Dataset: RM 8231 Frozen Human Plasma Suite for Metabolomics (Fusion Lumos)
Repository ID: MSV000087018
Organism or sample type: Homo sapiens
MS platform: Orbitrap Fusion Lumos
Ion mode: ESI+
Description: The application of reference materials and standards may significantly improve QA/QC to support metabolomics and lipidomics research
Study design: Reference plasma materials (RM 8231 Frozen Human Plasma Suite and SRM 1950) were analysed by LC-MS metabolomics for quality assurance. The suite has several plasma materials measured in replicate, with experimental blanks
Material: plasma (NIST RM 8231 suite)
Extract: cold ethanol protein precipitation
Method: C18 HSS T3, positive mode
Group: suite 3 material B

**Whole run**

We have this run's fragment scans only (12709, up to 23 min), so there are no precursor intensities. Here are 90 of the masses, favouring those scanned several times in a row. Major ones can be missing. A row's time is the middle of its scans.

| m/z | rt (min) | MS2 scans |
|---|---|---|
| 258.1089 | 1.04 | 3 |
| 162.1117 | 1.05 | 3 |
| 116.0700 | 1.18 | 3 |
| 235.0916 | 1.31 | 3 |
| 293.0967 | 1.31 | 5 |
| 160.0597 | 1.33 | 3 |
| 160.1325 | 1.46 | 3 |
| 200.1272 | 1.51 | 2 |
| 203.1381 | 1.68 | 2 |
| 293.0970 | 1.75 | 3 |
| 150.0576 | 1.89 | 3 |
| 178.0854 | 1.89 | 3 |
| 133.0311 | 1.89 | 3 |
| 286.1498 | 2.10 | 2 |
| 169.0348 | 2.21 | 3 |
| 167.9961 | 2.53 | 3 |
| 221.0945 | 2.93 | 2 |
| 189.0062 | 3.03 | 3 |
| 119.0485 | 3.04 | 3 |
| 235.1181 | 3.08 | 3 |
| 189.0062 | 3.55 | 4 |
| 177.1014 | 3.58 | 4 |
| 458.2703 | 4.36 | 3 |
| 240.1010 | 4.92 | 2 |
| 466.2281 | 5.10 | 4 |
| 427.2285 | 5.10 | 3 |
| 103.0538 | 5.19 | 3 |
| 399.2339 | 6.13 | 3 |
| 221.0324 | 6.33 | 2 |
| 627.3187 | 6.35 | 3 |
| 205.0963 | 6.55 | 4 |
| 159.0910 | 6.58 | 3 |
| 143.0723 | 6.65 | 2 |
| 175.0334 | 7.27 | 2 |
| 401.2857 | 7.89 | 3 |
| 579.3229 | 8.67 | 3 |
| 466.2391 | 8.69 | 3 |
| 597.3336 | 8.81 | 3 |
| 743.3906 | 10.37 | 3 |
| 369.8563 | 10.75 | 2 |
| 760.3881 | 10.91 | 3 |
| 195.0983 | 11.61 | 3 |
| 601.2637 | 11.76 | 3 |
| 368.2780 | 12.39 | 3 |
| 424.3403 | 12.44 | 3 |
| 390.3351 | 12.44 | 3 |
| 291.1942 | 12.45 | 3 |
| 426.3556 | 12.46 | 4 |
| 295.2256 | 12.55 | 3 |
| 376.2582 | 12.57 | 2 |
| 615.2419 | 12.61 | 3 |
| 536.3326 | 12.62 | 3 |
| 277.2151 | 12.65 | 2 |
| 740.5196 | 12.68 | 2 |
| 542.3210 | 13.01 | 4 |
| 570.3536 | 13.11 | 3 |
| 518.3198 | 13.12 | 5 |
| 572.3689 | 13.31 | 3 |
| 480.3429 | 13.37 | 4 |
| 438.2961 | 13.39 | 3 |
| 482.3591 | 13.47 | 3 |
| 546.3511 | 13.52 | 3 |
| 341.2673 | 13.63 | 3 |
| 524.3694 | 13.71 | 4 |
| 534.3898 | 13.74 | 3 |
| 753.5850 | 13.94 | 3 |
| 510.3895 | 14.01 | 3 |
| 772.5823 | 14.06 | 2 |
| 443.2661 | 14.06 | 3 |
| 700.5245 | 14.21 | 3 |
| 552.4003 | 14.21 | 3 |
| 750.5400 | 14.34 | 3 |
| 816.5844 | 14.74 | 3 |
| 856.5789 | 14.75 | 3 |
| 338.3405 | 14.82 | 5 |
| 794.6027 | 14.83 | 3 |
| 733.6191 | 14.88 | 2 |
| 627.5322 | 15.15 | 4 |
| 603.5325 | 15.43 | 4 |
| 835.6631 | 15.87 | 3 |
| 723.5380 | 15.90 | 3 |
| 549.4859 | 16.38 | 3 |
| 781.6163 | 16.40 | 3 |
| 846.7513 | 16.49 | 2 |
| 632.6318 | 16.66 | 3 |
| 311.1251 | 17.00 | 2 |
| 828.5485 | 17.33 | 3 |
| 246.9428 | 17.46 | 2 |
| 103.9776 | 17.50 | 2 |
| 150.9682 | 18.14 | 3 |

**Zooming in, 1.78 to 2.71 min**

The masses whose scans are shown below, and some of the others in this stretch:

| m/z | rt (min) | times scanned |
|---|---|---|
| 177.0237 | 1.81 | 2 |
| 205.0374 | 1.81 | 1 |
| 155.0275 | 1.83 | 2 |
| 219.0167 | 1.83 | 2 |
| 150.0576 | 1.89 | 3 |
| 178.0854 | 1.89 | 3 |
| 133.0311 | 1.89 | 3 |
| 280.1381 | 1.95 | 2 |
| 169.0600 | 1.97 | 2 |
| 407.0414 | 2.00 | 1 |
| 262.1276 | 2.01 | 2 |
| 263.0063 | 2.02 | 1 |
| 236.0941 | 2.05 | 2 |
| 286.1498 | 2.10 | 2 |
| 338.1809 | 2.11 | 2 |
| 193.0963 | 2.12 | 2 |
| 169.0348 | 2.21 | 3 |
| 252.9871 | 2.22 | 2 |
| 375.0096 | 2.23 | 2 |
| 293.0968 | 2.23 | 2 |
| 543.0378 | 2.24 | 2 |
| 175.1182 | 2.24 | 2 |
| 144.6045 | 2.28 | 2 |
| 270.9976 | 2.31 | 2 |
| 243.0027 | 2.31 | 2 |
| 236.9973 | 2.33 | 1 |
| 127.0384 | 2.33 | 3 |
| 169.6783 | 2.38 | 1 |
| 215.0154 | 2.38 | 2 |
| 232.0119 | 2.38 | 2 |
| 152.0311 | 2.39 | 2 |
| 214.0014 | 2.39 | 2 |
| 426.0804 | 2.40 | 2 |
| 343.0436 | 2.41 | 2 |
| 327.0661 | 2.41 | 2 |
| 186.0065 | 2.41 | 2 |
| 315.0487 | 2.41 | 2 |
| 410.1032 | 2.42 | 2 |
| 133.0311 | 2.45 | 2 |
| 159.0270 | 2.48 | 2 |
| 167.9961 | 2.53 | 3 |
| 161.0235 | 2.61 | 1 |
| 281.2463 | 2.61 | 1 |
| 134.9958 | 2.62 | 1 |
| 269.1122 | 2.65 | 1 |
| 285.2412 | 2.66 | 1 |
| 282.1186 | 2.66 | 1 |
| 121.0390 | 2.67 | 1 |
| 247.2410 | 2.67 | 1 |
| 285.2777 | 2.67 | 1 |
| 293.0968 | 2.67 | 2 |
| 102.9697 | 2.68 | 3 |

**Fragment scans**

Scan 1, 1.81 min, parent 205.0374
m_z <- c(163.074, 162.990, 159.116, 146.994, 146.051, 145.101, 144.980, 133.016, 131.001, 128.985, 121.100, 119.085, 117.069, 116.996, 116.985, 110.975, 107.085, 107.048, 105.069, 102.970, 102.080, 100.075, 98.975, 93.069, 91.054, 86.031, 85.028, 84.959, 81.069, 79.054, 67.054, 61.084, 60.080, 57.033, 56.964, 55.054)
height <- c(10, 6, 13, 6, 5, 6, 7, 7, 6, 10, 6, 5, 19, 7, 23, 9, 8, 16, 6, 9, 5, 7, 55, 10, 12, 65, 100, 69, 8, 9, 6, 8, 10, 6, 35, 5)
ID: Fragments with one fitting formula: 100.075 C5H10NO+, 85.028 C4H5O2+, 67.054 C5H7+, 57.033 C3H5O+, 55.054 C4H7+. Often a marker: 85.028 (the acylcarnitine marker); isomers are possible.

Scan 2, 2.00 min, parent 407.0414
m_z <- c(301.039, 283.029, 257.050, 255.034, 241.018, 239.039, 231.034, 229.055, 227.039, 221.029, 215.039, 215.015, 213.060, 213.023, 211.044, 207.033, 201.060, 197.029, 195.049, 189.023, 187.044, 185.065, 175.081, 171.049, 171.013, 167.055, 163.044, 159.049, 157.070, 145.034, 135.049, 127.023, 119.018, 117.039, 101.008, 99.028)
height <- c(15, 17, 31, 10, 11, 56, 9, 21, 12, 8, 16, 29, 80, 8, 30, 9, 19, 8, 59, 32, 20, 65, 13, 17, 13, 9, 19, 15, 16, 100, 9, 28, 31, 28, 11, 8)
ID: Ranked ion formulas (unconfirmed): C17H10F3N4O3S+, score 0.38.

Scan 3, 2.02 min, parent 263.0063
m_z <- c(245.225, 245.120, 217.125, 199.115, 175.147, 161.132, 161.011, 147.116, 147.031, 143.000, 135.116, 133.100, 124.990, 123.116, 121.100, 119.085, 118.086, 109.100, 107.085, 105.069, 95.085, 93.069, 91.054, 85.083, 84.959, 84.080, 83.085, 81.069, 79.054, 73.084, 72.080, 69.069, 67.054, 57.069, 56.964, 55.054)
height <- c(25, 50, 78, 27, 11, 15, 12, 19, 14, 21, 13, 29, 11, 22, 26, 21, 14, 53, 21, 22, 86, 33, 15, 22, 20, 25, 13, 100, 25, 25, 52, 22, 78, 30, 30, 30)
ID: Fragments with one fitting formula: 57.069 C4H9+, 55.054 C4H7+.

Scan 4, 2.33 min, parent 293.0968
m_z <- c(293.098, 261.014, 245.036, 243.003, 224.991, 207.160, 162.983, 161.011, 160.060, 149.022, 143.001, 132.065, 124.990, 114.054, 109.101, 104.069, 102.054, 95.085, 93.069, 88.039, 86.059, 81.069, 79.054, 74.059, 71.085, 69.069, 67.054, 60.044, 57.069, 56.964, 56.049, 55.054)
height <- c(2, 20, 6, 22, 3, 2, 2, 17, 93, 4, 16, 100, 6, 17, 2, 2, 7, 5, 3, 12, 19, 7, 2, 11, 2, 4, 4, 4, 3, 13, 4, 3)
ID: [M+H]+ of C10H16N2O8, probably EDTA, O=C(O)CN(CCN(CC(=O)O)CC(=O)O)CC(=O)O.
Structure candidates for C10H16N2O8 [M+H]+, most likely first:
- EDTA, O=C(O)CN(CCN(CC(=O)O)CC(=O)O)CC(=O)O, p=90%
- other, p=10%

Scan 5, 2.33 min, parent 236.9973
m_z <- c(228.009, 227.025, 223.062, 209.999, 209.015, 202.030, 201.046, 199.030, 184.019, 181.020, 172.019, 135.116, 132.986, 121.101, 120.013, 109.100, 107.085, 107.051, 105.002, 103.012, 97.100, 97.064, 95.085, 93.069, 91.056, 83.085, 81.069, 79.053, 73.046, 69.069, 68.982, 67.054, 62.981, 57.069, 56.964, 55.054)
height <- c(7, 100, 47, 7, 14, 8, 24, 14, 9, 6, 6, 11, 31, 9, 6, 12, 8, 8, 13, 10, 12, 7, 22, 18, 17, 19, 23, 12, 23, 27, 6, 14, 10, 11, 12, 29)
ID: Not annotated.

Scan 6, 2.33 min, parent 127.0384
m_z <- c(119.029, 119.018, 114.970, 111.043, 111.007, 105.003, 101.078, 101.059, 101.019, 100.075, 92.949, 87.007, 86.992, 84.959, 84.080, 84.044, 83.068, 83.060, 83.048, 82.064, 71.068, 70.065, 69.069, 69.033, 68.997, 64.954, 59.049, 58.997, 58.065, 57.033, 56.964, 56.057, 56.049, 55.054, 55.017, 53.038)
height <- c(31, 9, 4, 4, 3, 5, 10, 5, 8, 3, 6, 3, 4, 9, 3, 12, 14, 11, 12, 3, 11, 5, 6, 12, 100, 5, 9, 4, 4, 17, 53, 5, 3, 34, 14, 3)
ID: The ion is C6H7O3+. A better scan would help confirm this.

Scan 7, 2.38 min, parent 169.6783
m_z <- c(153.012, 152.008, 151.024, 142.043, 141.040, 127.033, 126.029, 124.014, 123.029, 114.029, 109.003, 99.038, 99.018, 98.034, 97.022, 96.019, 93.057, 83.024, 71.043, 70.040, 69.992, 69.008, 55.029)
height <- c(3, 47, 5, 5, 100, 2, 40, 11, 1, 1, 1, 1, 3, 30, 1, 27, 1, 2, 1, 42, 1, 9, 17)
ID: Unassigned.

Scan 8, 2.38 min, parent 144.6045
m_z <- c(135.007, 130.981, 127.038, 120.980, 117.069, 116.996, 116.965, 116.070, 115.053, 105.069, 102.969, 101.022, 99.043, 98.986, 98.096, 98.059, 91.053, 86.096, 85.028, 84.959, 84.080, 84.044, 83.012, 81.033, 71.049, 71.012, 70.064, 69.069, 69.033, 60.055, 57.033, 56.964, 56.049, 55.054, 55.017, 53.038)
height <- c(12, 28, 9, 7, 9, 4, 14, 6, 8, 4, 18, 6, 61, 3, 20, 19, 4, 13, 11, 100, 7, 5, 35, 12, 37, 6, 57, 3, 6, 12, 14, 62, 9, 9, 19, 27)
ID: Not annotated.

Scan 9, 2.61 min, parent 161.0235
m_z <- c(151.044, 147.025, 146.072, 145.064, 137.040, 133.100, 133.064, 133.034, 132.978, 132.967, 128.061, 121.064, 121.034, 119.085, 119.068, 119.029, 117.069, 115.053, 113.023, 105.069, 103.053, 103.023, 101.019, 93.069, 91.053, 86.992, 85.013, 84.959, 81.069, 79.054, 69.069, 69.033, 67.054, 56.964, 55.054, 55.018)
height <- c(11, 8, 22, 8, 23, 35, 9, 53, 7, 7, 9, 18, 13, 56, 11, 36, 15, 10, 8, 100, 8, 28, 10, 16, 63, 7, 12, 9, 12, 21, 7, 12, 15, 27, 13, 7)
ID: Fragments with one fitting formula: 55.018 C3H3O+.

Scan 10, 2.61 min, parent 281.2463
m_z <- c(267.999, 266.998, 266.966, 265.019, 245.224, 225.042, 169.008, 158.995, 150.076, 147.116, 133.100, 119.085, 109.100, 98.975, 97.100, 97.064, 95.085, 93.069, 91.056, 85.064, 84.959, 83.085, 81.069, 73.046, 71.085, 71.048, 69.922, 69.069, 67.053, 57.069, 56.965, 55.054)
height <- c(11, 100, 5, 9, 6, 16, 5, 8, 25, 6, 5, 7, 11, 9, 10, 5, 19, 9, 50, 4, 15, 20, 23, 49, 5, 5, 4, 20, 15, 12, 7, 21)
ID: Assigned ions: 81.069 C6H9+, 55.054 C4H7+. The ion is C18H33O2+. Much of the strong signal is not assigned to this ion.

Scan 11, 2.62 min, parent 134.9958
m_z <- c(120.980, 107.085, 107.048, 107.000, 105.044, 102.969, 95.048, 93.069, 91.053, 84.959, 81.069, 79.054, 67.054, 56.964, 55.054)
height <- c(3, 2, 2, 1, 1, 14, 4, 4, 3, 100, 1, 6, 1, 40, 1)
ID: Probably not a sample metabolite as such: calcium adduct ion, CaC2H7O4+.

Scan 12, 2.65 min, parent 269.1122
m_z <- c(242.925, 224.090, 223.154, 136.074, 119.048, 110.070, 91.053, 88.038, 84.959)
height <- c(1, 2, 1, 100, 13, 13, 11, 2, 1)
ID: Tentatively Tyrosyl-Serine, NC(Cc1ccc(O)cc1)C(=O)NC(CO)C(=O)O or a related isomer (C12H16N2O5, [M+H]+).

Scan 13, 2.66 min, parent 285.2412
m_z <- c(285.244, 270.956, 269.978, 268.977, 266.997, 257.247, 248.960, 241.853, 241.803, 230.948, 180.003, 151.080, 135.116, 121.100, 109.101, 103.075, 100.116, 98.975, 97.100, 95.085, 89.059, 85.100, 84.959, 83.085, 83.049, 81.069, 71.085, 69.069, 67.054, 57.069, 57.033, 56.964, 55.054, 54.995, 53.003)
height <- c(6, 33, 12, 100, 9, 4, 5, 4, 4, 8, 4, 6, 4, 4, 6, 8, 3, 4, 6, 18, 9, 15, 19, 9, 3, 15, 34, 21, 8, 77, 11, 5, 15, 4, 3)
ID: Fragments: 95.085 C7H11+, 71.085 C5H11+, 69.069 C5H9+, 57.069 C4H9+. The ion is C17H33O3+.

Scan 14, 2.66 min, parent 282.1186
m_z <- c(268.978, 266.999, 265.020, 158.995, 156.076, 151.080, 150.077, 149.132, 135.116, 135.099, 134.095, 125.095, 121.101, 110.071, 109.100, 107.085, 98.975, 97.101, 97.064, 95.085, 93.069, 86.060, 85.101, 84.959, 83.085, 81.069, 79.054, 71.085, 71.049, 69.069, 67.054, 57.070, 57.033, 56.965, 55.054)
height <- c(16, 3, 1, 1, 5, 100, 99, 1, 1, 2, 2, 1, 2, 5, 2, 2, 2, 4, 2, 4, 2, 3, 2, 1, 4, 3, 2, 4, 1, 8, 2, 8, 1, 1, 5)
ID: Fragment formulas: 150.077 C6H8N5+, 110.071 C5H8N3+, 69.069 C5H9+, 57.070 C4H9+. The ion is C11H16N5O4+. Much of the strong signal is not assigned to this ion.

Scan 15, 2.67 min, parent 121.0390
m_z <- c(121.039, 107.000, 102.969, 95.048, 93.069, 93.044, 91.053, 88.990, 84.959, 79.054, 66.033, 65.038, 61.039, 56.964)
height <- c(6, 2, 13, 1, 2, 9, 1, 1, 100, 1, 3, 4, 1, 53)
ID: Best ion formula, uncertain: C6H5N2O+. Much of the strong signal is not assigned to this ion.

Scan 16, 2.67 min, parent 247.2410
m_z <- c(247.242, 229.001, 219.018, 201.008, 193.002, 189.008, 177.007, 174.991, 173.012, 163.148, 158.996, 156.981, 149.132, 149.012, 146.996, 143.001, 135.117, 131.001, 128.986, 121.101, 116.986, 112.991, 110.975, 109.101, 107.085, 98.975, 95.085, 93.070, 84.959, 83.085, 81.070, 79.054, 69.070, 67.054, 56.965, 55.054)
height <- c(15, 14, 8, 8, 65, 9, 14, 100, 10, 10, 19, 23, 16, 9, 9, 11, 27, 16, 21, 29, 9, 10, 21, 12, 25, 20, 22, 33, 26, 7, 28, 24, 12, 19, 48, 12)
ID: The ion is C18H31+. Possibly formed in the source. Much of the strong signal is not assigned to this ion.

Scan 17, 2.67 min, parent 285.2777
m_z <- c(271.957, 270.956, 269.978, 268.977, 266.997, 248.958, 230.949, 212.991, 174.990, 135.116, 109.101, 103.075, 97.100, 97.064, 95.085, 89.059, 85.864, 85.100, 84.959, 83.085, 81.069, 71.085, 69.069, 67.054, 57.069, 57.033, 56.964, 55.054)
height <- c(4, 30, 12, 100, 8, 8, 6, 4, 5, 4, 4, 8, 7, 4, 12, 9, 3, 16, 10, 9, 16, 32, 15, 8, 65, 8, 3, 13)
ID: Fragment formulas: 71.085 C5H11+, 57.069 C4H9+. The ion is C18H37O2+.

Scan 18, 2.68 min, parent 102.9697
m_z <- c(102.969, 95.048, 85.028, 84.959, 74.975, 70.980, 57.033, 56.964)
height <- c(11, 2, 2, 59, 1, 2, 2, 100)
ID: Probably not a sample metabolite as such: calcium adduct ion, CaCH3O3+.

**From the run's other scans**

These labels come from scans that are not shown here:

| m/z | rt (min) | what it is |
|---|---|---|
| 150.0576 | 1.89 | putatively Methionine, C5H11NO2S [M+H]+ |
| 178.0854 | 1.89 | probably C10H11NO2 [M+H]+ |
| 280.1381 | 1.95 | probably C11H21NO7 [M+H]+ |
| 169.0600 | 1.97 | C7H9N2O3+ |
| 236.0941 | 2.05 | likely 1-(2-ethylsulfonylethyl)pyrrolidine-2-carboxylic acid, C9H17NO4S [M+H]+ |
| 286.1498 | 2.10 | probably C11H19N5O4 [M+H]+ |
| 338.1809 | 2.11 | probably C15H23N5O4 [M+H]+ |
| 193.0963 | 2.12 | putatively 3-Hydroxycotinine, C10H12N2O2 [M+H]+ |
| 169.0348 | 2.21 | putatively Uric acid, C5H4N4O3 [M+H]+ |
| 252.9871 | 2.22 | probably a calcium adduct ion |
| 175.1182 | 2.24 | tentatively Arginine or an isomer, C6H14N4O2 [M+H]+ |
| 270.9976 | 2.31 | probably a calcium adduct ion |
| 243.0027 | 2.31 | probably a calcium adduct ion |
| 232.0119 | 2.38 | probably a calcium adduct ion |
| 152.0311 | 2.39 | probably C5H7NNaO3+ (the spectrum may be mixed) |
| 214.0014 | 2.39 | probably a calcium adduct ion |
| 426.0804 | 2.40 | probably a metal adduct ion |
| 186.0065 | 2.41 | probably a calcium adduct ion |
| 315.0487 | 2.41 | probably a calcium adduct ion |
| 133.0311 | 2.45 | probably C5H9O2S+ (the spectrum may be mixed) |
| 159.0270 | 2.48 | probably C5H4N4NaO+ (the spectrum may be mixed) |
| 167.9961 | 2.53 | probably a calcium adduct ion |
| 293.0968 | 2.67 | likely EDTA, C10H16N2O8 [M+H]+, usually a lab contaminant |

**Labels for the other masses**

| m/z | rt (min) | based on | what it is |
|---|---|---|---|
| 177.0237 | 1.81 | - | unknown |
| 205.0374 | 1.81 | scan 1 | unknown |
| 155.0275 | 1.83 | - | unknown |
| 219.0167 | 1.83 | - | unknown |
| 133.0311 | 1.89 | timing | probably [M+H-NH3]+ of the molecule that gives 150.0576 (putatively Methionine) |
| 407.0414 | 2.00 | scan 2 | unknown |
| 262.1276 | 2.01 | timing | probably [M+H-H2O]+ of the molecule that gives 280.1381 (C11H21NO7) |
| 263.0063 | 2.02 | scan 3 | unknown |
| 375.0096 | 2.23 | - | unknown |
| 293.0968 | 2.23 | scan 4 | likely EDTA, C10H16N2O8 [M+H]+, usually a lab contaminant |
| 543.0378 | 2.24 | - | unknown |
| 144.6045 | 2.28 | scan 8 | unknown |
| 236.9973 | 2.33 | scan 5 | unknown |
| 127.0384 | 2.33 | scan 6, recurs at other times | probably C6H7O3+ (perhaps background, or a peak's tail) |
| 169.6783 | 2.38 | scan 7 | unknown |
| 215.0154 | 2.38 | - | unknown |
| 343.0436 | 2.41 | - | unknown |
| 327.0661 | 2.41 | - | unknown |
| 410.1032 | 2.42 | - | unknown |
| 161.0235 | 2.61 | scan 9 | unknown |
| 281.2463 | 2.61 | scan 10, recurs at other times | probably C18H33O2+ (the spectrum may be mixed) (perhaps background, or a peak's tail) |
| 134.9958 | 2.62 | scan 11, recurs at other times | probably a calcium adduct ion (perhaps background, or a peak's tail) |
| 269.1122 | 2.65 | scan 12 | tentatively Tyrosyl-Serine or an isomer, C12H16N2O5 [M+H]+ |
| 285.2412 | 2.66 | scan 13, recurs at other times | C17H33O3+ (perhaps background, or a peak's tail) |
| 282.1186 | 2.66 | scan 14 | probably C11H16N5O4+ (the spectrum may be mixed) |
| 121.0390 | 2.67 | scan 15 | tentatively C6H5N2O+ (the spectrum may be mixed) |
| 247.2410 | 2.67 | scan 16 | probably C18H31+ (the spectrum may be mixed) |
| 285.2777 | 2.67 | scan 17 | C18H37O2+ |
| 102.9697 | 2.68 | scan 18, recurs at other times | probably a calcium adduct ion (perhaps background, or a peak's tail) |

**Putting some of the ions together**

- At 1.89 min, 2 masses probably come from one molecule, putatively Methionine (C5H11NO2S): 150.0576 [M+H]+ and 133.0311 [M+H-NH3]+.
- At 1.95 min, 2 masses probably come from one molecule, C11H21NO7: 280.1381 [M+H]+ and 262.1276 [M+H-H2O]+.